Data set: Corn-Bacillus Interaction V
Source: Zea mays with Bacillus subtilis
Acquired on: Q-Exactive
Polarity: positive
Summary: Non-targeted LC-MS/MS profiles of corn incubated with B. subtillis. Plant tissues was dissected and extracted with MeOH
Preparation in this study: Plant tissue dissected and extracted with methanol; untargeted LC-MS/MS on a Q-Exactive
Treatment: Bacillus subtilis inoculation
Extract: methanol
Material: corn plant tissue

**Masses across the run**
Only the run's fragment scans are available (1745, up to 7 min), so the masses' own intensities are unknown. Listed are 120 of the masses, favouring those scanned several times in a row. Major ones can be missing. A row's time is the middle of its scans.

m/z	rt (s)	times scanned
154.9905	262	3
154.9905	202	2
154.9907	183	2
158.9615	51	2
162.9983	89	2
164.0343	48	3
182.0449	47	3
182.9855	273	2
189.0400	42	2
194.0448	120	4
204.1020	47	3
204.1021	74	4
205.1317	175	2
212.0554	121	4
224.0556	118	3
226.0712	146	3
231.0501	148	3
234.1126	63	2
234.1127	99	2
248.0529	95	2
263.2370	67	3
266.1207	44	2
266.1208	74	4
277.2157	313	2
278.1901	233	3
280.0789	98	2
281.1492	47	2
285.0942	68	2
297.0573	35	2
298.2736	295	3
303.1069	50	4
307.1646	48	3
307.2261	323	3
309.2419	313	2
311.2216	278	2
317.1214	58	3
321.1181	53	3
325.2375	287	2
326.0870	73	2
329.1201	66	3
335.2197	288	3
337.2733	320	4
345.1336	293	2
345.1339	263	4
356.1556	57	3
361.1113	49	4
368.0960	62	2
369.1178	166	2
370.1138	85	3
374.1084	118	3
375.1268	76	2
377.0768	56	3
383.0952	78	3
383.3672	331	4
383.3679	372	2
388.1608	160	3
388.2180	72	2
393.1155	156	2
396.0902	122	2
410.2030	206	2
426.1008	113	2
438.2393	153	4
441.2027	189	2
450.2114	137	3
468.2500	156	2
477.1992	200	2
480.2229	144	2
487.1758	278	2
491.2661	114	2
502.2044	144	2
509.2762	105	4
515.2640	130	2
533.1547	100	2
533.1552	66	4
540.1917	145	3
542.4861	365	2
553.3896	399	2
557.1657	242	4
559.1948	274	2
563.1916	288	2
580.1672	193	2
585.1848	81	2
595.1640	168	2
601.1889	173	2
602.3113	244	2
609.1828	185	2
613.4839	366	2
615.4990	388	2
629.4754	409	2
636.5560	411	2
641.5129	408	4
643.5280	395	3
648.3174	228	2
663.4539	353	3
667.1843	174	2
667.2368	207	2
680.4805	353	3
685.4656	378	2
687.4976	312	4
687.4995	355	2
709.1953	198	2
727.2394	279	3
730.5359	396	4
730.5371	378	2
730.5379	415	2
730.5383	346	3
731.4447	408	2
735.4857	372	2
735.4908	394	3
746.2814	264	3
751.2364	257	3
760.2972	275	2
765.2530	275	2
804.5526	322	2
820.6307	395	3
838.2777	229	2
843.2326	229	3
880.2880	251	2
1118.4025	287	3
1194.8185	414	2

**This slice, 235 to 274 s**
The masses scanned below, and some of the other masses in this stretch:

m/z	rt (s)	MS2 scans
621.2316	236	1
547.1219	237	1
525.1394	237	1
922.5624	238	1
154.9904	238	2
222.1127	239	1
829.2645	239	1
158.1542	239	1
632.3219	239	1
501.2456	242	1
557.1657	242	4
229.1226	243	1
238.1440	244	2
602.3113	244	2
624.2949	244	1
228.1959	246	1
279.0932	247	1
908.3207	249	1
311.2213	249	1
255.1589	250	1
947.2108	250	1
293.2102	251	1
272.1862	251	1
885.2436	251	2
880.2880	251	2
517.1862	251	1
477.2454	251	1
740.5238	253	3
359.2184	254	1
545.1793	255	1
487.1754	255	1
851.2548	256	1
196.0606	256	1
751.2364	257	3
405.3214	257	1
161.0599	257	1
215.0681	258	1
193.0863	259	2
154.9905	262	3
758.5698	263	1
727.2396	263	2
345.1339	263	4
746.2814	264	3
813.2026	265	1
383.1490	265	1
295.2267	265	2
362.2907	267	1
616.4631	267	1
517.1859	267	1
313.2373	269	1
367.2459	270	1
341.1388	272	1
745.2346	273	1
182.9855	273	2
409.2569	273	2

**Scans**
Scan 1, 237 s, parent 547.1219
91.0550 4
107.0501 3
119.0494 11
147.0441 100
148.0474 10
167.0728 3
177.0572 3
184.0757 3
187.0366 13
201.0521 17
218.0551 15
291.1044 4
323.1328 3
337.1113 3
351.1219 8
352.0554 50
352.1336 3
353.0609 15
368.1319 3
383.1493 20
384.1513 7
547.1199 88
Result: C27H24NaO11+; most likely C27H24O11 as [M+Na]+. No structure assigned.
Annotated peaks:
- 119.0494: C8H7O+
- 147.0441: C9H7O2+
- 187.0366: C9H8NaO3+
- 201.0521: C10H10NaO3+
- 218.0551: C10H11NaO4+•
- 352.0554: C17H13NaO7+•
- 547.1199: precursor

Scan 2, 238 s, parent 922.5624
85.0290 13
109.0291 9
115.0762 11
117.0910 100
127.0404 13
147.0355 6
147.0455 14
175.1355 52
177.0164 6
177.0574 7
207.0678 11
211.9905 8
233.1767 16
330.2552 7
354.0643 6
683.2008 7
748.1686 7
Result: By mass alone: 117.0910 C6H13O2+, 109.0291 C6H5O2+, 85.0290 C4H5O2+.

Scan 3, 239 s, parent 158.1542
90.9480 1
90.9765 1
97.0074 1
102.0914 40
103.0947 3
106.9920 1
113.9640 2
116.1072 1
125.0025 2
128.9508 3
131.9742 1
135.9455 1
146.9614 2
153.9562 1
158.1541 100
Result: C9H20NO+; most likely C9H19NO as [M+H]+. No structure assigned.
Annotated peaks:
- 102.0914: C5H12NO+ (C4H8 lost)
- 158.1541: precursor

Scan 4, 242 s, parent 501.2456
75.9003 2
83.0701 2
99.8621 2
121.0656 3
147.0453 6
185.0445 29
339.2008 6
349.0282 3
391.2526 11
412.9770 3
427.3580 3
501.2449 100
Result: Ion formula probably C26H38NaO8+.
Possible structures for C26H38O8 [M+Na]+ (probability):
- 12% CC1(C(=O)OC2OC(CO)C(O)C(O)C2O)CCCC2(C)C3CCC4CC3(C=C4C=O)CCC12
- 88% other
Annotated peaks:
- 121.0656: C8H9O+
- 185.0445: C8H9O5+
- 339.2008: C15H31O8+
- 501.2449: precursor

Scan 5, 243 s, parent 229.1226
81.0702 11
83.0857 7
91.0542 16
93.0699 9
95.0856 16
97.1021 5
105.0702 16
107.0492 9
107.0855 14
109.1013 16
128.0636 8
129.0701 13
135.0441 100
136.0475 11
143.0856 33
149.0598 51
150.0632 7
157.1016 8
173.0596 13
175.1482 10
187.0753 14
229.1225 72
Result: The ion is C15H17O2+.
Annotated peaks:
- 81.0702: C6H9+
- 83.0857: C6H11+
- 91.0542: C7H7+
- 93.0699: C7H9+
- 95.0856: C7H11+
- 97.1021: C7H13+
- 105.0702: C8H9+
- 107.0492: C7H7O+
- 107.0855: C8H11+
- 109.1013: C8H13+
- 129.0701: C10H9+
- 135.0441: C8H7O2+ (C7H10 lost)
- 143.0856: C11H11+ (C4H6O2 lost)
- 149.0598: C9H9O2+ (C6H8 lost)
- 157.1016: C12H13+ (C3H4O2 lost)
- 173.0596: C11H9O2+ (C4H8 lost)
- 187.0753: C12H11O2+ (C3H6 lost)
- 229.1225: precursor

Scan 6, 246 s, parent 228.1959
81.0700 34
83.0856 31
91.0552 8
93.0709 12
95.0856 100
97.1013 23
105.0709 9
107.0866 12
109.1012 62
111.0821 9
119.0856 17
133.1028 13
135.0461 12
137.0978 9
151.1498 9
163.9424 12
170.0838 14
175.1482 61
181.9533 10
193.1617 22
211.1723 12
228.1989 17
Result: The ion is C13H26NO2+.
Annotated peaks:
- 81.0700: C6H9+
- 83.0856: C6H11+
- 91.0552: C7H7+
- 93.0709: C7H9+
- 95.0856: C7H11+
- 97.1013: C7H13+
- 105.0709: C8H9+
- 109.1012: C8H13+
- 119.0856: C9H11+
- 175.1482: C13H19+ (2 H2O + NH3 lost)

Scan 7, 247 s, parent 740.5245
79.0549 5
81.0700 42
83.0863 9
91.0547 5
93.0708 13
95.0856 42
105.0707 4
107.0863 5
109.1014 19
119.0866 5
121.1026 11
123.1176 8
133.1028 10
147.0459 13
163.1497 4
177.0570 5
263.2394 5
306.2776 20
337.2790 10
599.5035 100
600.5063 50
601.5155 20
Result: phosphatidylethanolamine; PE 36:4; C41H74NO8P; [M+H]+.
Annotated peaks:
- 79.0549: C6H7+
- 81.0700: C6H9+
- 83.0863: C6H11+
- 91.0547: C7H7+
- 93.0708: C7H9+
- 95.0856: C7H11+
- 105.0707: C8H9+
- 107.0863: C8H11+
- 109.1014: C8H13+
- 123.1176: C9H15+
- 599.5035: C39H67O4+

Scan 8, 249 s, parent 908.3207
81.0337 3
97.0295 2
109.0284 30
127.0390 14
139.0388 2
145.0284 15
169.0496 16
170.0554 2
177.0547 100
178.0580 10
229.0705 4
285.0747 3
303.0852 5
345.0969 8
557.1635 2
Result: C42H54NO21+; most likely C42H50O21 as [M+NH4]+. No structure assigned. Class: Carboxylic acids and derivatives.
Annotated peaks:
- 109.0284: C6H5O2+
- 127.0390: C6H7O3+
- 145.0284: C9H5O2+
- 169.0496: C8H9O4+
- 177.0547: C10H9O3+
- 303.0852: C16H15O6+
- 345.0969: C18H17O7+

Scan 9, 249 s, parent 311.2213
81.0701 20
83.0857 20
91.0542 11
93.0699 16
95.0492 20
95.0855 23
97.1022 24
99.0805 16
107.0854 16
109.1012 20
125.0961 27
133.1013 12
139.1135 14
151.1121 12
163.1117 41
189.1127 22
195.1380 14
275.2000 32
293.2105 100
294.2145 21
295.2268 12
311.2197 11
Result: The ion is C18H31O4+.
Annotated peaks:
- 81.0701: C6H9+
- 83.0857: C6H11+
- 91.0542: C7H7+
- 93.0699: C7H9+
- 95.0492: C6H7O+
- 95.0855: C7H11+
- 97.1022: C7H13+
- 99.0805: C6H11O+
- 107.0854: C8H11+
- 109.1012: C8H13+
- 125.0961: C8H13O+
- 133.1013: C10H13+
- 151.1121: C10H15O+
- 163.1117: C11H15O+
- 189.1127: C9H17O4+
- 195.1380: C12H19O2+
- 275.2000: C18H27O2+ (2 H2O lost)
- 293.2105: C18H29O3+ (H2O lost)
- 311.2197: precursor

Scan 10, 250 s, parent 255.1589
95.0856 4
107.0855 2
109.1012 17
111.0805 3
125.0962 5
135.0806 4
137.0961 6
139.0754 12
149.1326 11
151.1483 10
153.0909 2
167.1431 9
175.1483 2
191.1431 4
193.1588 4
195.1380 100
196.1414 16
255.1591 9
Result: C14H23O4+; most likely C14H22O4 as [M+H]+. No structure assigned.
Annotated peaks:
- 95.0856: C7H11+
- 109.1012: C8H13+
- 125.0962: C8H13O+
- 137.0961: C9H13O+
- 139.0754: C8H11O2+
- 149.1326: C11H17+
- 151.1483: C11H19+
- 167.1431: C11H19O+ (C3H4O3 lost)
- 193.1588: C13H21O+ (CH2O3 lost)
- 195.1380: C12H19O2+ (C2H4O2 lost)
- 255.1591: precursor

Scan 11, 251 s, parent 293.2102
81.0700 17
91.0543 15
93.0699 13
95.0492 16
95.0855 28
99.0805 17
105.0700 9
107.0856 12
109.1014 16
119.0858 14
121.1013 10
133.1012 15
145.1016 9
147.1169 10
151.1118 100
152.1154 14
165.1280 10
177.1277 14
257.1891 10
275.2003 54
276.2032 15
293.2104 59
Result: The ion is C18H29O3+.
Annotated peaks:
- 81.0700: C6H9+
- 91.0543: C7H7+
- 93.0699: C7H9+
- 95.0492: C6H7O+
- 95.0855: C7H11+
- 99.0805: C6H11O+
- 105.0700: C8H9+
- 107.0856: C8H11+
- 109.1014: C8H13+
- 119.0858: C9H11+
- 121.1013: C9H13+
- 133.1012: C10H13+
- 145.1016: C11H13+
- 147.1169: C11H15+
- 151.1118: C10H15O+
- 165.1280: C11H17O+
- 177.1277: C12H17O+
- 257.1891: C18H25O+ (2 H2O lost)
- 275.2003: C18H27O2+ (H2O lost)
- 293.2104: precursor

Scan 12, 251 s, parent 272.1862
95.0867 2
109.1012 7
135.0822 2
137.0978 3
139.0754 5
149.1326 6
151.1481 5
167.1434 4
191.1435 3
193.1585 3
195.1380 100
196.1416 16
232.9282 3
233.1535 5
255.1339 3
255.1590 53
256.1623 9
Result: Appears at about the same time as scan 10, and together they fit one molecule, C14H22O4, as [M+H]+ there and [M+NH4]+ here. The ion is then C14H26NO4+.
Possible structures for C14H22O4 [M+NH4]+ (probability):
- 17% CCC1(C(C)C)OC(=O)C(=C(C)OC(C)=O)C1C
- 6% CC(C)(C)CC(C)(C)C1=CC(=O)OC1CC(=O)O
- 5% CCC1(CC)OC(=O)C(=C(C)OC(C)=O)C1(C)C
- 72% other
Annotated peaks:
- 109.1012: C8H13+
- 139.0754: C8H11O2+
- 149.1326: C11H17+
- 151.1481: C11H19+
- 167.1434: C11H19O+
- 195.1380: C12H19O2+ (C2H7NO2 lost)
- 255.1590: C14H23O4+ (NH3 lost)

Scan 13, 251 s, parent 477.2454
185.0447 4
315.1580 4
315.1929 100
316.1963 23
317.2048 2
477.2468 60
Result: C24H38NaO8+; most likely C24H38O8 as [M+Na]+. No structure assigned.
Annotated peaks:
- 185.0447: C8H9O5+
- 315.1580: C17H24NaO4+
- 315.1929: C18H28NaO3+
- 477.2468: precursor

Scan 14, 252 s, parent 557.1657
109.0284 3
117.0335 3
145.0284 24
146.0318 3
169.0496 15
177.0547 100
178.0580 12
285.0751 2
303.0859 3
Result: The ion is C28H29O12+. Class: Cinnamic acids and derivatives.
Annotated peaks:
- 145.0284: C9H5O2+
- 169.0496: C8H9O4+
- 177.0547: C10H9O3+

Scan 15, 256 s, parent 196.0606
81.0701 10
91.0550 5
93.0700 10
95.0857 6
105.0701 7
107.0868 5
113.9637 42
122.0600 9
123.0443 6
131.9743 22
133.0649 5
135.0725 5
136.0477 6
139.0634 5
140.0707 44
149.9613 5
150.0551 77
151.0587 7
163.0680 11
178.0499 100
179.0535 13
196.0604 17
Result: C9H10NO4+; most likely C9H9NO4 as [M+H]+. No structure assigned.
Possible structures for C9H9NO4 [M+H]+ (probability):
- 42% 2-Hydroxy-7-methoxy-2H-1,4-benzoxazin-3(4H)-one, COc1ccc2c(c1)OC(O)C(=O)N2
- 58% other
Annotated peaks:
- 81.0701: C6H9+
- 91.0550: C7H7+
- 93.0700: C7H9+
- 105.0701: C8H9+ (CHNO4 lost)
- 122.0600: C7H8NO+ (C2H2O3 lost)
- 123.0443: C7H7O2+ (C2H3NO2 lost)
- 140.0707: C7H10NO2+ (C2O2 lost)
- 150.0551: C8H8NO2+ (CH2O2 lost)
- 178.0499: C9H8NO3+ (H2O lost)
- 196.0604: precursor

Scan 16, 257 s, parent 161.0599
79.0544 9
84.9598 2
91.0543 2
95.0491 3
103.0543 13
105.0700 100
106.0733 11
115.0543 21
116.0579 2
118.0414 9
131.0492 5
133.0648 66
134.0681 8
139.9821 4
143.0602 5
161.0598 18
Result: The ion is C10H9O2+. May be an in-source fragment.
Annotated peaks:
- 79.0544: C6H7+ (C4H2O2 lost)
- 103.0543: C8H7+ (C2H2O2 lost)
- 105.0700: C8H9+ (C2O2 lost)
- 115.0543: C9H7+ (CH2O2 lost)
- 131.0492: C9H7O+ (CH2O lost)
- 133.0648: C9H9O+ (CO lost)
- 161.0598: precursor

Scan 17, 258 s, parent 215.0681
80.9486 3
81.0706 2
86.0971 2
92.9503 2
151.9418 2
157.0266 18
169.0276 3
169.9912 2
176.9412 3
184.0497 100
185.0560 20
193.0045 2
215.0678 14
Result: The ion is C11H12NaO3+. This ion alone may not settle the call.
Annotated peaks:
- 157.0266: C8H6NaO2+ (C3H6O lost)
- 184.0497: C10H9NaO2+•
- 215.0678: precursor

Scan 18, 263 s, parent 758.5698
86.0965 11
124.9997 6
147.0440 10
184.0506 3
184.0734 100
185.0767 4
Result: [M+H]+ of PC 34:2, C42H80NO8P (rule-based lipid annotation).
Annotated peaks:
- 86.0965: C5H12N+
- 124.9997: C2H6O4P+
- 147.0440: C9H7O2+
- 184.0734: C5H15NO4P+

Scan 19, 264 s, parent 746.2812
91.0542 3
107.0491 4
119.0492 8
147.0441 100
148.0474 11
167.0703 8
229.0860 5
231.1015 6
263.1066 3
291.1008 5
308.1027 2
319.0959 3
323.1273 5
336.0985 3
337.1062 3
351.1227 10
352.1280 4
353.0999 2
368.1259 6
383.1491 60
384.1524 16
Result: C40H44NO13+; most likely C40H40O13 as [M+NH4]+. No structure assigned.
Annotated peaks:
- 119.0492: C8H7O+
- 147.0441: C9H7O2+
- 167.0703: C9H11O3+
- 229.0860: C14H13O3+
- 231.1015: C14H15O3+
- 291.1008: C19H15O3+
- 323.1273: C20H19O4+
- 351.1227: C21H19O5+
- 383.1491: C22H23O6+

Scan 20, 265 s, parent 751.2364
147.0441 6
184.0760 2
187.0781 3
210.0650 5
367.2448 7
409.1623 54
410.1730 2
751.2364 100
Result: C40H40NaO13+; most likely C40H40O13 as [M+Na]+. No structure assigned. This ion alone may not settle the call.
Annotated peaks:
- 147.0441: C9H7O2+
- 210.0650: C12H11NaO2+•
- 409.1623: C22H26NaO6+
- 751.2364: precursor

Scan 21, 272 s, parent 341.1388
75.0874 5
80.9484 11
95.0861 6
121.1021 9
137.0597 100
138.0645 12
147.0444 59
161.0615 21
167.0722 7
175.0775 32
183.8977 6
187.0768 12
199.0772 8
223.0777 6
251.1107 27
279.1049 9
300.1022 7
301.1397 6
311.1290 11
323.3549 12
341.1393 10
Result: The ion is C20H21O5+. A better scan would help confirm this.
Annotated peaks:
- 95.0861: C7H11+
- 121.1021: C9H13+
- 137.0597: C8H9O2+
- 147.0444: C9H7O2+
- 311.1290: C19H19O4+ (CH2O lost)
- 341.1393: precursor

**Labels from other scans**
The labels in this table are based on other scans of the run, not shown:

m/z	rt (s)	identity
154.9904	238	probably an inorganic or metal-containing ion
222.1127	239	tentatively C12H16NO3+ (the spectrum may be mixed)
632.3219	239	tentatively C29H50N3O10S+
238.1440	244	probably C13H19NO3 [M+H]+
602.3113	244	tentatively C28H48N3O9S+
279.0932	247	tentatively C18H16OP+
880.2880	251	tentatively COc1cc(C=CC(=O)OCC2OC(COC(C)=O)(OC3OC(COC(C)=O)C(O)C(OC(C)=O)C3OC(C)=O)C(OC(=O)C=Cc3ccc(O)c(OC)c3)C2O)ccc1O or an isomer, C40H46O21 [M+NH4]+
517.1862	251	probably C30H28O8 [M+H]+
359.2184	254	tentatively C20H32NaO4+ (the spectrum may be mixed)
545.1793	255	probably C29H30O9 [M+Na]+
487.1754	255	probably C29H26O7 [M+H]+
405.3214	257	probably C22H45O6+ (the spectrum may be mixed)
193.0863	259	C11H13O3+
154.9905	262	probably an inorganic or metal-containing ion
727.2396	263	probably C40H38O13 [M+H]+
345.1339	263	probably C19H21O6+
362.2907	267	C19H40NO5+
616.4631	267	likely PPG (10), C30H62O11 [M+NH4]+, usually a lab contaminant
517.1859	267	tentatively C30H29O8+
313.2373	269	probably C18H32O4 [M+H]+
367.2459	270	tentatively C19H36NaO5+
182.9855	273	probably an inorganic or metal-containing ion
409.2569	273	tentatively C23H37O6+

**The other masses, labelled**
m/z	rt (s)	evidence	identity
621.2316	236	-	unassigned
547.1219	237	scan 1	probably C27H24O11 [M+Na]+
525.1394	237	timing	probably [M+H]+ of the molecule that gives 547.1219 (C27H24O11)
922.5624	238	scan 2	unassigned
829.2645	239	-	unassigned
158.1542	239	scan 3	probably C9H19NO [M+H]+
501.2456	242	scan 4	tentatively C26H38NaO8+
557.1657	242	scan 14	C28H29O12+
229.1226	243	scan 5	C15H17O2+
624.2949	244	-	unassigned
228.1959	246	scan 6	C13H26NO2+
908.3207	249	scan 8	probably C42H50O21 [M+NH4]+
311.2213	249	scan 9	C18H31O4+
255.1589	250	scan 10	probably C14H22O4 [M+H]+
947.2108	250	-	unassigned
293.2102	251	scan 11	C18H29O3+
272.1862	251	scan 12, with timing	probably [M+NH4]+ of the molecule that gives 255.1589 (C14H22O4)
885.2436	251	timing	probably [M+Na]+ of the molecule that gives 880.2880 (C40H46O21)
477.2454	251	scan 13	probably C24H38O8 [M+Na]+
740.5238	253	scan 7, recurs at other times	PE 36:4, C41H74NO8P [M+H]+ (perhaps background, or a peak's tail)
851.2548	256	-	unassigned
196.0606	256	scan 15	probably C9H9NO4 [M+H]+
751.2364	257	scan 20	probably C40H40O13 [M+Na]+
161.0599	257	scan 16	C10H9O2+
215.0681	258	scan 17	probably C11H12NaO3+
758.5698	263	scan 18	PC 34:2, C42H80NO8P [M+H]+
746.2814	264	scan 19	probably C40H40O13 [M+NH4]+
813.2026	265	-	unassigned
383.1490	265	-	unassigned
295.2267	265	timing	probably [M+H-H2O]+ of the molecule that gives 313.2373 (C18H32O4)
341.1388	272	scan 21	probably C20H21O5+
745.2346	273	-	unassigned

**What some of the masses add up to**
- At 237 s, 2 masses probably come from one molecule, C27H24O11: 547.1219 [M+Na]+ and 525.1394 [M+H]+.
- At 250 s, 2 masses probably come from one molecule, C14H22O4: 255.1589 [M+H]+ and 272.1862 [M+NH4]+.
- At 251 s, 2 masses probably come from one molecule, tentatively COc1cc(C=CC(=O)OCC2OC(COC(C)=O)(OC3OC(COC(C)=O)C(O)C(OC(C)=O)C3OC(C)=O)C(OC(=O)C=Cc3ccc(O)c(OC)c3)C2O)ccc1O or an isomer (C40H46O21): 880.2880 [M+NH4]+ and 885.2436 [M+Na]+.
- At 269 s, 2 masses probably come from one molecule, C18H32O4: 313.2373 [M+H]+ and 295.2267 [M+H-H2O]+.